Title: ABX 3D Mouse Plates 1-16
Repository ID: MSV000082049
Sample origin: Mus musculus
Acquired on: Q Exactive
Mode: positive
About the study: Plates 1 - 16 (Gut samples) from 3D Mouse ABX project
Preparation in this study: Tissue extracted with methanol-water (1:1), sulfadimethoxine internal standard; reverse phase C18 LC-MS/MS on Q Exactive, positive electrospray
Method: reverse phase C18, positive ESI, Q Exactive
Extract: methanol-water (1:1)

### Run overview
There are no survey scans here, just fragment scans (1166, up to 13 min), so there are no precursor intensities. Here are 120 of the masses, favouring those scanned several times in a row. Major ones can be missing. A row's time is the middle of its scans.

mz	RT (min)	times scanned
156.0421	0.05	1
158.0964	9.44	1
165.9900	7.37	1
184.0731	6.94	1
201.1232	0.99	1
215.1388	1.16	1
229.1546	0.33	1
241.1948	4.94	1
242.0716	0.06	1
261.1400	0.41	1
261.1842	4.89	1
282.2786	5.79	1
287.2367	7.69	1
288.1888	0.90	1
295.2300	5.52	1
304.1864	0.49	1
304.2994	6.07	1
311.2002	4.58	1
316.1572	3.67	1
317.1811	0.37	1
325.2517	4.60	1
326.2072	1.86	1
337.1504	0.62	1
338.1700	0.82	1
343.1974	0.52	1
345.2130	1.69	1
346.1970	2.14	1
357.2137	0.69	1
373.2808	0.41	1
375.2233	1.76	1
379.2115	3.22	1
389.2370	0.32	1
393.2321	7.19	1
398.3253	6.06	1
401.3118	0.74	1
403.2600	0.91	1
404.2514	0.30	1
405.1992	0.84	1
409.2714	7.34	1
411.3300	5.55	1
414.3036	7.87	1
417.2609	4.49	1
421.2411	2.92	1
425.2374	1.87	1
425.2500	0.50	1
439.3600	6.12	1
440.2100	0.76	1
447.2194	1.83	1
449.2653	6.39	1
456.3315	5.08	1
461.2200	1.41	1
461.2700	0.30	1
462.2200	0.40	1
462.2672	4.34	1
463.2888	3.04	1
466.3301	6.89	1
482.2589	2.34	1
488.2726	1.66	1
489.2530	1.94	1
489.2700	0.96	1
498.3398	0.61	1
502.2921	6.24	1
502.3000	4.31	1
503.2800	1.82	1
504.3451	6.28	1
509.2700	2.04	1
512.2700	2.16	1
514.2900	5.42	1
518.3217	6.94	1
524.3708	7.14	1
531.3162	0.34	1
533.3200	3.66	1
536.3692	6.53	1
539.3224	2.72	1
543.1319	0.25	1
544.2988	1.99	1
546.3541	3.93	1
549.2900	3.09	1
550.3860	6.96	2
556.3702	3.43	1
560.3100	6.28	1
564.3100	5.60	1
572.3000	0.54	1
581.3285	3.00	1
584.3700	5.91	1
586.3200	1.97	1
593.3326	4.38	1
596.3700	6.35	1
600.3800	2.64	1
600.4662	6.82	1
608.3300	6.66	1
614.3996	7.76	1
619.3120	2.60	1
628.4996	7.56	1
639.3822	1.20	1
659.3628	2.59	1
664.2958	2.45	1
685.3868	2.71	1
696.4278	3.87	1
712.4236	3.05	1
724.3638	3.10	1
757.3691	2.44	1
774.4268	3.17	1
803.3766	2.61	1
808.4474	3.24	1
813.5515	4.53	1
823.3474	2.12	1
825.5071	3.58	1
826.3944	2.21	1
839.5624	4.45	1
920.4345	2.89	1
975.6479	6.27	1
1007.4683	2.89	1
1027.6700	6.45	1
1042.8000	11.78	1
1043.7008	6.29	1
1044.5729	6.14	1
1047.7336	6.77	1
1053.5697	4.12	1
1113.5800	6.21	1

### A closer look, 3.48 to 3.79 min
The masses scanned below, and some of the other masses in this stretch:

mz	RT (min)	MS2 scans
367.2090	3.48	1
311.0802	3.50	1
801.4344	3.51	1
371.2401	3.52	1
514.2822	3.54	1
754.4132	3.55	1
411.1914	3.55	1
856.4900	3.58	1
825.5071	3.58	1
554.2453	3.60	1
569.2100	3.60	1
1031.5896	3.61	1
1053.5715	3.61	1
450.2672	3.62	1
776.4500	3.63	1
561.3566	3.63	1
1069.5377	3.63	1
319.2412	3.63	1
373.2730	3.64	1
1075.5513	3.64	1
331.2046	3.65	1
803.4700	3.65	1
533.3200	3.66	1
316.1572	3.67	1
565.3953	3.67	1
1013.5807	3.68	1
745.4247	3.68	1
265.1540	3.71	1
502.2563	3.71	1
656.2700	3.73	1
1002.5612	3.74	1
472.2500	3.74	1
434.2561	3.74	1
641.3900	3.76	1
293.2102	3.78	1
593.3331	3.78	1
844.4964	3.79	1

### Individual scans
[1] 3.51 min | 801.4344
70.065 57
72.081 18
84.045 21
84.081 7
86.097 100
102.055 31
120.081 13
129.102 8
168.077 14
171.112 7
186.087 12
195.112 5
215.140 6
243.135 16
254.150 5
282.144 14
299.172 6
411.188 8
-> Low-mass fragments fit 168.077 C7H10N3O2+, 120.081 C8H10N+, 102.055 C4H8NO2+, 86.097 C5H12N+, 84.081 C5H10N+, 84.045 C4H6NO+, 72.081 C4H10N+, 70.065 C4H8N+.

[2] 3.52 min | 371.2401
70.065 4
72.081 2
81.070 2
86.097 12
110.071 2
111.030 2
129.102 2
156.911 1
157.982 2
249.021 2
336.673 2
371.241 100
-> Low-mass fragments fit 110.071 C5H8N3+, 86.097 C5H12N+, 81.070 C6H9+, 72.081 C4H10N+, 70.065 C4H8N+. Tentative formulas, best first: C16H31N6O4+, score 0.23.

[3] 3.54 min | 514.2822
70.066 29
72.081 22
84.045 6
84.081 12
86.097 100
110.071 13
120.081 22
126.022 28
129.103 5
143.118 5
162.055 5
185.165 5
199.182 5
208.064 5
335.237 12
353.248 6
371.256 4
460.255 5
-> Likely formula C26H43NO7S ([M+H]+, ion C26H44NO7S+). This scan alone may not settle the call. Confidence 0.85.
Candidates for C26H43NO7S [M+H]+, with the chance of each: 7-oxo-taurodeoxycholate, CC(CCC(=O)NCCS(=O)(=O)O)C1CCC2C3C(=O)CC4CC(O)CCC4(C)C3CC(O)C12C, p=0.16; CC(CCC(=O)NCCS(=O)(=O)O)C1CCC2C3C(=O)C(O)C4CC(O)CCC4(C)C3CCC12C (in silico), p=0.03; CC(CCC(=O)NCCS(=O)(=O)O)C1CC(O)C2=C3CCC4CC(O)CCC4(C)C3CC(O)C21C (in silico), p=0.03; not listed, p=0.78
Fragment ions: 353.248 = C24H33O2+; 335.237 = C24H31O+; 208.064 = C7H14NO4S+; 162.055 = C9H8NO2+; 126.022 = C2H8NO3S+; 120.081 = C8H10N+; 86.097 = C5H12N+; 84.081 = C5H10N+; 84.045 = C4H6NO+; 72.081 = C4H10N+; 70.066 = C4H8N+

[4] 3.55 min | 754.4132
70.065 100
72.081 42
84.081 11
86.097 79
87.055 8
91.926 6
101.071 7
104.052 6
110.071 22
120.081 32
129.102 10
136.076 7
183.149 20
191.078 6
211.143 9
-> Ion formula probably C36H57N7NaO9+. Another ion of the same compound would help confirm this. Confidence 0.72.
Fragment ions: 191.078 = C5H11N4O4+; 183.149 = C10H19N2O+; 136.076 = C8H10NO+; 120.081 = C8H10N+; 110.071 = C5H8N3+; 101.071 = C4H9N2O+; 87.055 = C3H7N2O+; 86.097 = C5H12N+; 84.081 = C5H10N+; 72.081 = C4H10N+; 70.065 = C4H8N+

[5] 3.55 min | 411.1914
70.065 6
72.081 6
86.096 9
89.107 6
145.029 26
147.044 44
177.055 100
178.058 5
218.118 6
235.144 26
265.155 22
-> [M+H]+ of C23H26N2O5, probably COc1cc(C=CC(=O)NCCCCNC(=O)C=Cc2ccc(O)cc2)ccc1O. Confidence 0.72. Likely class: Cinnamic acids and derivatives.
Candidates for C23H26N2O5 [M+H]+, with the chance of each: COc1cc(C=CC(=O)NCCCCNC(=O)C=Cc2ccc(O)cc2)ccc1O, p=0.72; Coumaroyl feruloylputrescine, COc1cc(C=CC(=O)N(CCCCN)C(=O)C=Cc2ccc(O)cc2)ccc1O, p=0.04; not listed, p=0.24
Fragment ions: 265.155 = C14H21N2O3+; 235.144 = C13H19N2O2+; 218.118 = C13H16NO2+; 177.055 = C10H9O3+ feruloyl acylium; 147.044 = C9H7O2+ coumaroyl acylium; 145.029 = C9H5O2+; 89.107 = C4H13N2+; 86.096 = C5H12N+; 72.081 = C4H10N+; 70.065 = C4H8N+

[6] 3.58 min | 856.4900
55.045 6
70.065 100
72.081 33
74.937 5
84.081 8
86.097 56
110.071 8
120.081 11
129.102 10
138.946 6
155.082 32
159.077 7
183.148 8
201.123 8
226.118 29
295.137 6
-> Low-mass fragments fit 155.082 C7H11N2O2+, 120.081 C8H10N+, 110.071 C5H8N3+, 86.097 C5H12N+, 84.081 C5H10N+, 72.081 C4H10N+, 70.065 C4H8N+.

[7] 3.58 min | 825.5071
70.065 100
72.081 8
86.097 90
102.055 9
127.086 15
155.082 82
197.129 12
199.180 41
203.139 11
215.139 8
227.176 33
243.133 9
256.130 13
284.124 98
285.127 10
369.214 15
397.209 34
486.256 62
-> Ion formula probably C39H69N8O11+. Confidence 0.77.
Fragment ions: 486.256 = C21H36N5O8+; 284.124 = C12H18N3O5+; 243.133 = C11H19N2O4+; 227.176 = C12H23N2O2+; 215.139 = C10H19N2O3+; 203.139 = C9H19N2O3+; 199.180 = C11H23N2O+; 197.129 = C10H17N2O2+; 155.082 = C7H11N2O2+; 127.086 = C6H11N2O+; 102.055 = C4H8NO2+; 86.097 = C5H12N+; 72.081 = C4H10N+; 70.065 = C4H8N+

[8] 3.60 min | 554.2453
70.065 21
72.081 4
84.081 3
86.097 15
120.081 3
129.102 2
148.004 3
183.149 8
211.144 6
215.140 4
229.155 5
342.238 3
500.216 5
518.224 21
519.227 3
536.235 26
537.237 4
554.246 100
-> Precursor loses H2O to 536.235, 2 H2O to 518.224, 3 H2O to 500.216. Low-mass fragments fit 120.081 C8H10N+, 86.097 C5H12N+, 84.081 C5H10N+, 72.081 C4H10N+, 70.065 C4H8N+.

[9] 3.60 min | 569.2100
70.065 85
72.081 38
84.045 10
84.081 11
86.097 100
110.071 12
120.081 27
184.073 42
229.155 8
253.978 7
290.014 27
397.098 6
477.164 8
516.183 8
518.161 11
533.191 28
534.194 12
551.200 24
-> Precursor loses H2O to 551.200, 2 H2O to 533.191. Tentative formulas, best first: C27H34N2NaO10+, score 0.69; C25H29N8O8+, score 0.25. If right, neutral C27H34N2O10, [M+Na]+. If C27H34N2NaO10+: fragments: 551.200 C27H32N2NaO9+, 516.183 C24H31NNaO10+, 477.164 C24H26N2NaO7+, 290.014 C9H8NO10+, 120.081 C8H10N+, 86.097 C5H12N+, 84.081 C5H10N+, 84.045 C4H6NO+, 72.081 C4H10N+, 70.065 C4H8N+.

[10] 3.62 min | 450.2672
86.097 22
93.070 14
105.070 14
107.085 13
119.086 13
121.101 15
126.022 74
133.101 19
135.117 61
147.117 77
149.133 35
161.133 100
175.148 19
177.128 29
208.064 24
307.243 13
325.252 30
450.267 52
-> Tentatively CC(CC(=O)NCCS(=O)(=O)O)C1CCC2C3C(O)CC4CC(O)CCC4(C)C3CCC12C or a related isomer (C25H43NO6S, [M+H-2H2O]+). Confidence 0.68. Likely class: Steroids and steroid derivatives.
Fragment ions: 450.267 = C25H40NO4S+ (precursor); 325.252 = C23H33O+; 307.243 = C23H31+; 208.064 = C7H14NO4S+; 177.128 = C12H17O+; 175.148 = C13H19+; 161.133 = C12H17+; 149.133 = C11H17+; 147.117 = C11H15+; 135.117 = C10H15+; 133.101 = C10H13+; 126.022 = C2H8NO3S+; 121.101 = C9H13+; 119.086 = C9H11+; 107.085 = C8H11+; 105.070 = C8H9+; 93.070 = C7H9+; 86.097 = C5H12N+

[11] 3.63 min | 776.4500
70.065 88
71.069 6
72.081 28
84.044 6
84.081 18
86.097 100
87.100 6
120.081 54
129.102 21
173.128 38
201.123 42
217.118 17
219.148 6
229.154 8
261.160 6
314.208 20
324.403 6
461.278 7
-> Ion formula probably C36H63N7NaO10+. Another ion of the same compound would help confirm this. Confidence 0.61.
Fragment ions: 261.160 = C15H21N2O2+; 229.154 = C11H21N2O3+; 201.123 = C9H17N2O3+; 173.128 = C8H17N2O2+; 120.081 = C8H10N+; 86.097 = C5H12N+; 84.081 = C5H10N+; 84.044 = C4H6NO+; 72.081 = C4H10N+; 70.065 = C4H8N+

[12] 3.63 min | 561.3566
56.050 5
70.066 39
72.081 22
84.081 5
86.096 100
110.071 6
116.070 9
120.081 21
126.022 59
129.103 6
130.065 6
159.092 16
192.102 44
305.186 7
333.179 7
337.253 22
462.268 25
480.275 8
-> Low-mass fragments fit 159.092 C10H11N2+, 130.065 C9H8N+, 120.081 C8H10N+, 116.070 C5H10NO2+, 110.071 C5H8N3+, 86.096 C5H12N+, 72.081 C4H10N+, 70.066 C4H8N+, 56.050 C3H6N+.

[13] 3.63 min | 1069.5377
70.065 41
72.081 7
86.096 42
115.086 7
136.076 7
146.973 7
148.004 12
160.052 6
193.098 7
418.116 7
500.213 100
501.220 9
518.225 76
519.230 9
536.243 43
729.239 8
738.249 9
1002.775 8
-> Low-mass fragments fit 136.076 C8H10NO+, 115.086 C5H11N2O+, 86.096 C5H12N+, 72.081 C4H10N+, 70.065 C4H8N+.

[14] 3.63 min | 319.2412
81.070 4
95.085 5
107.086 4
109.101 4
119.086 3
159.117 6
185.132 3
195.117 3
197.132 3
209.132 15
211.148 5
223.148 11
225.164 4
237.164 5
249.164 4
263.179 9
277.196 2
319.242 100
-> Ion formula probably C24H31+. Confidence 0.77.
Fragment ions: 319.242 = C24H31+ (precursor); 277.196 = C21H25+; 263.179 = C20H23+; 249.164 = C19H21+; 237.164 = C18H21+; 225.164 = C17H21+; 223.148 = C17H19+; 211.148 = C16H19+; 209.132 = C16H17+; 197.132 = C15H17+; 195.117 = C15H15+; 185.132 = C14H17+; 159.117 = C12H15+; 119.086 = C9H11+; 109.101 = C8H13+; 107.086 = C8H11+; 95.085 = C7H11+; 81.070 = C6H9+

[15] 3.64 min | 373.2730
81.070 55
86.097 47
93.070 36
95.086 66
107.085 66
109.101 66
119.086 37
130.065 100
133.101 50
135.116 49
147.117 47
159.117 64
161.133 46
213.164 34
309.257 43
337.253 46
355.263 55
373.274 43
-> Precursor loses H2O to 355.263, CH2O2 + H2O to 309.257. Low-mass fragments fit 161.133 C12H17+, 159.117 C12H15+, 147.117 C11H15+, 135.116 C10H15+, 133.101 C10H13+, 130.065 C9H8N+, 119.086 C9H11+, 109.101 C8H13+, 107.085 C8H11+, 95.086 C7H11+, 93.070 C7H9+, 86.097 C5H12N+, 81.070 C6H9+.

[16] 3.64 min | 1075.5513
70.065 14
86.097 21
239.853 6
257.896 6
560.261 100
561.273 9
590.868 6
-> Low-mass fragments fit 86.097 C5H12N+, 70.065 C4H8N+.

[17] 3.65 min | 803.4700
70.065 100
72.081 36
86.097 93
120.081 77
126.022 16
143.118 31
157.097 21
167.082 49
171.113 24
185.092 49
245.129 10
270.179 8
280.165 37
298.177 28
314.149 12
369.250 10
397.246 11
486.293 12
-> Ion formula probably C39H63N8O10+. Confidence 0.59.
Fragment ions: 486.293 = C22H40N5O7+; 314.149 = C17H20N3O3+; 280.165 = C14H22N3O3+; 245.129 = C14H17N2O2+; 185.092 = C8H13N2O3+; 171.113 = C8H15N2O2+; 167.082 = C8H11N2O2+; 157.097 = C7H13N2O2+; 143.118 = C7H15N2O+; 120.081 = C8H10N+; 86.097 = C5H12N+; 72.081 = C4H10N+; 70.065 = C4H8N+

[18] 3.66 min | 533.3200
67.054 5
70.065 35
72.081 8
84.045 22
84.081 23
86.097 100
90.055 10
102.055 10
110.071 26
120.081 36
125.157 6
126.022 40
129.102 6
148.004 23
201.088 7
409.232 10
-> Low-mass fragments fit 120.081 C8H10N+, 110.071 C5H8N3+, 102.055 C4H8NO2+, 90.055 C3H8NO2+, 86.097 C5H12N+, 84.081 C5H10N+, 84.045 C4H6NO+, 72.081 C4H10N+, 70.065 C4H8N+.

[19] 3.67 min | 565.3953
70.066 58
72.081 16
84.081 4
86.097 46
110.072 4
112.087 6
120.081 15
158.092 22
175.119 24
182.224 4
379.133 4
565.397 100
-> Tentatively Arg-CA, CC(CCC(=O)NC(CCCNC(=N)N)C(=O)O)C1CCC2C3C(O)CC4CC(O)CCC4(C)C3CC(O)C12C or a related isomer (C30H52N4O6, [M+H]+). Confidence 0.63. Likely class: Steroids and steroid derivatives.
Fragment ions: 565.397 = C30H53N4O6+ (precursor); 175.119 = C6H15N4O2+; 158.092 = C6H12N3O2+; 120.081 = C8H10N+; 112.087 = C5H10N3+; 110.072 = C5H8N3+; 86.097 = C5H12N+; 84.081 = C5H10N+; 72.081 = C4H10N+; 70.066 = C4H8N+

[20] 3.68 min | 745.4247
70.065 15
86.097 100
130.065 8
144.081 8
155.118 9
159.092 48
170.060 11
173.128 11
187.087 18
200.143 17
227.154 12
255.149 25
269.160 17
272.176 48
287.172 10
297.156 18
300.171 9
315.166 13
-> Ion formula probably C36H57N8O9+. Confidence 0.53.
Fragment ions: 300.171 = C17H22N3O2+; 272.176 = C16H22N3O+; 255.149 = C16H19N2O+; 227.154 = C15H19N2+; 200.143 = C14H18N+; 187.087 = C11H11N2O+; 173.128 = C8H17N2O2+; 170.060 = C11H8NO+; 159.092 = C10H11N2+; 155.118 = C8H15N2O+; 144.081 = C10H10N+; 130.065 = C9H8N+; 86.097 = C5H12N+; 70.065 = C4H8N+

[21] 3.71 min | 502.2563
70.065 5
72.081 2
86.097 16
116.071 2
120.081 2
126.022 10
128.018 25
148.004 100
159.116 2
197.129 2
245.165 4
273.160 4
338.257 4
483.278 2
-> Low-mass fragments fit 86.097 C5H12N+, 70.065 C4H8N+.

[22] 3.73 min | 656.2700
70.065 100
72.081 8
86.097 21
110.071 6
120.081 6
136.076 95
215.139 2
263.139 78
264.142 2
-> Low-mass fragments fit 136.076 C8H10NO+, 120.081 C8H10N+, 110.071 C5H8N3+, 86.097 C5H12N+, 72.081 C4H10N+, 70.065 C4H8N+.

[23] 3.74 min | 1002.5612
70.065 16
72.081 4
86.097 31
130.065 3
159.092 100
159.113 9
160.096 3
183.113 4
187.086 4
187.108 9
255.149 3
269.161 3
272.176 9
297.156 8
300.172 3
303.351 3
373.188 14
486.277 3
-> Tentatively CCC(C)C(NC(=O)C(Cc1c[nH]c2ccccc12)NC(=O)C(C)NC(=O)C(CC(C)C)NC(=O)C(CC(C)C)NC(=O)C(N)CO)C(=O)NC(C(=O)NC(CCC(N)=O)C(=O)NC(C)C(=O)O)C(C)O or a related isomer (C47H75N11O13, [M+H]+). Confidence 0.51.
Fragment ions: 272.176 = C16H22N3O+; 187.108 = C8H15N2O3+; 159.113 = C7H15N2O2+; 159.092 = C10H11N2+; 86.097 = C5H12N+; 72.081 = C4H10N+; 70.065 = C4H8N+

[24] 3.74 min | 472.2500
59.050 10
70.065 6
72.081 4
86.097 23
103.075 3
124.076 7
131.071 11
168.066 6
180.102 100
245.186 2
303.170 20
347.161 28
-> Ion formula probably C25H39NNaO4S+. Another ion of the same compound would help confirm this. Confidence 0.82.
Fragment ions: 180.102 = C10H14NO2+; 168.066 = C8H10NO3+; 131.071 = C6H11O3+; 124.076 = C7H10NO+; 86.097 = C5H12N+; 70.065 = C4H8N+; 59.050 = C3H7O+

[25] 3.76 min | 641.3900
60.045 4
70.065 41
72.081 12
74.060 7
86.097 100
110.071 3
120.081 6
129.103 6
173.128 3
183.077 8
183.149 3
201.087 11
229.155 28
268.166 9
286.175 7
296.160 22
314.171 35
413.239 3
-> Ion formula probably C30H53N6O9+. Confidence 0.81.
Fragment ions: 314.171 = C14H24N3O5+; 296.160 = C14H22N3O4+; 268.166 = C13H22N3O3+; 229.155 = C11H21N2O3+; 201.087 = C8H13N2O4+; 183.077 = C8H11N2O3+; 120.081 = C8H10N+; 86.097 = C5H12N+; 74.060 = C3H8NO+; 72.081 = C4H10N+; 70.065 = C4H8N+

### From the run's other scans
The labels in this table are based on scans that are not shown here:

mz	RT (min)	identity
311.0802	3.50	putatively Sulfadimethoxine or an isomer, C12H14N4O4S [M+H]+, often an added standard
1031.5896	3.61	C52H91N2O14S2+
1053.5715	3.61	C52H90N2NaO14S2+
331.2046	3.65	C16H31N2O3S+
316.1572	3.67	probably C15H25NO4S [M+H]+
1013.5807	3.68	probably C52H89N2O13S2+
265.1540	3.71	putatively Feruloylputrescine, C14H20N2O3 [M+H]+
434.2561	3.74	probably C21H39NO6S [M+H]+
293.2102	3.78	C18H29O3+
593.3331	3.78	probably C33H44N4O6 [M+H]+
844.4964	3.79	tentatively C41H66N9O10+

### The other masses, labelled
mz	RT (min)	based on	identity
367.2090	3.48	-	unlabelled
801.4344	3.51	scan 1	unlabelled
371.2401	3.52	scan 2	unlabelled
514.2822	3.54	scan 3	probably C26H43NO7S [M+H]+
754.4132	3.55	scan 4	tentatively C36H57N7NaO9+
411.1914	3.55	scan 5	likely COc1cc(C=CC(=O)NCCCCNC(=O)C=Cc2ccc(O)cc2)ccc1O, C23H26N2O5 [M+H]+
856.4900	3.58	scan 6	unlabelled
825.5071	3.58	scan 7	tentatively C39H69N8O11+
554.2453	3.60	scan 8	unlabelled
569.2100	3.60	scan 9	unlabelled
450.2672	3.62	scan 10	tentatively CC(CC(=O)NCCS(=O)(=O)O)C1CCC2C3C(O)CC4CC(O)CCC4(C)C3CCC12C or an isomer, C25H43NO6S [M+H-2H2O]+
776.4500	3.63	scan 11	tentatively C36H63N7NaO10+
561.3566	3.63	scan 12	unlabelled
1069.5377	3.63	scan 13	unlabelled
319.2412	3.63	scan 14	tentatively C24H31+
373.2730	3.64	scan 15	unlabelled
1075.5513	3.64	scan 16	unlabelled
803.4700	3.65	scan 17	tentatively C39H63N8O10+
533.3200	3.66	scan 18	unlabelled
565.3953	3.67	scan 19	tentatively Arg-CA or an isomer, C30H52N4O6 [M+H]+
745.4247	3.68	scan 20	tentatively C36H57N8O9+
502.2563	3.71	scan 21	unlabelled
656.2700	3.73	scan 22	unlabelled
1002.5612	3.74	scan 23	tentatively CCC(C)C(NC(=O)C(Cc1c[nH]c2ccccc12)NC(=O)C(C)NC(=O)C(CC(C)C)NC(=O)C(CC(C)C)NC(=O)C(N)CO)C(=O)NC(C(=O)NC(CCC(N)=O)C(=O)NC(C)C(=O)O)C(C)O or an isomer, C47H75N11O13 [M+H]+
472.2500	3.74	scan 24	tentatively C25H39NNaO4S+
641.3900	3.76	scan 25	tentatively C30H53N6O9+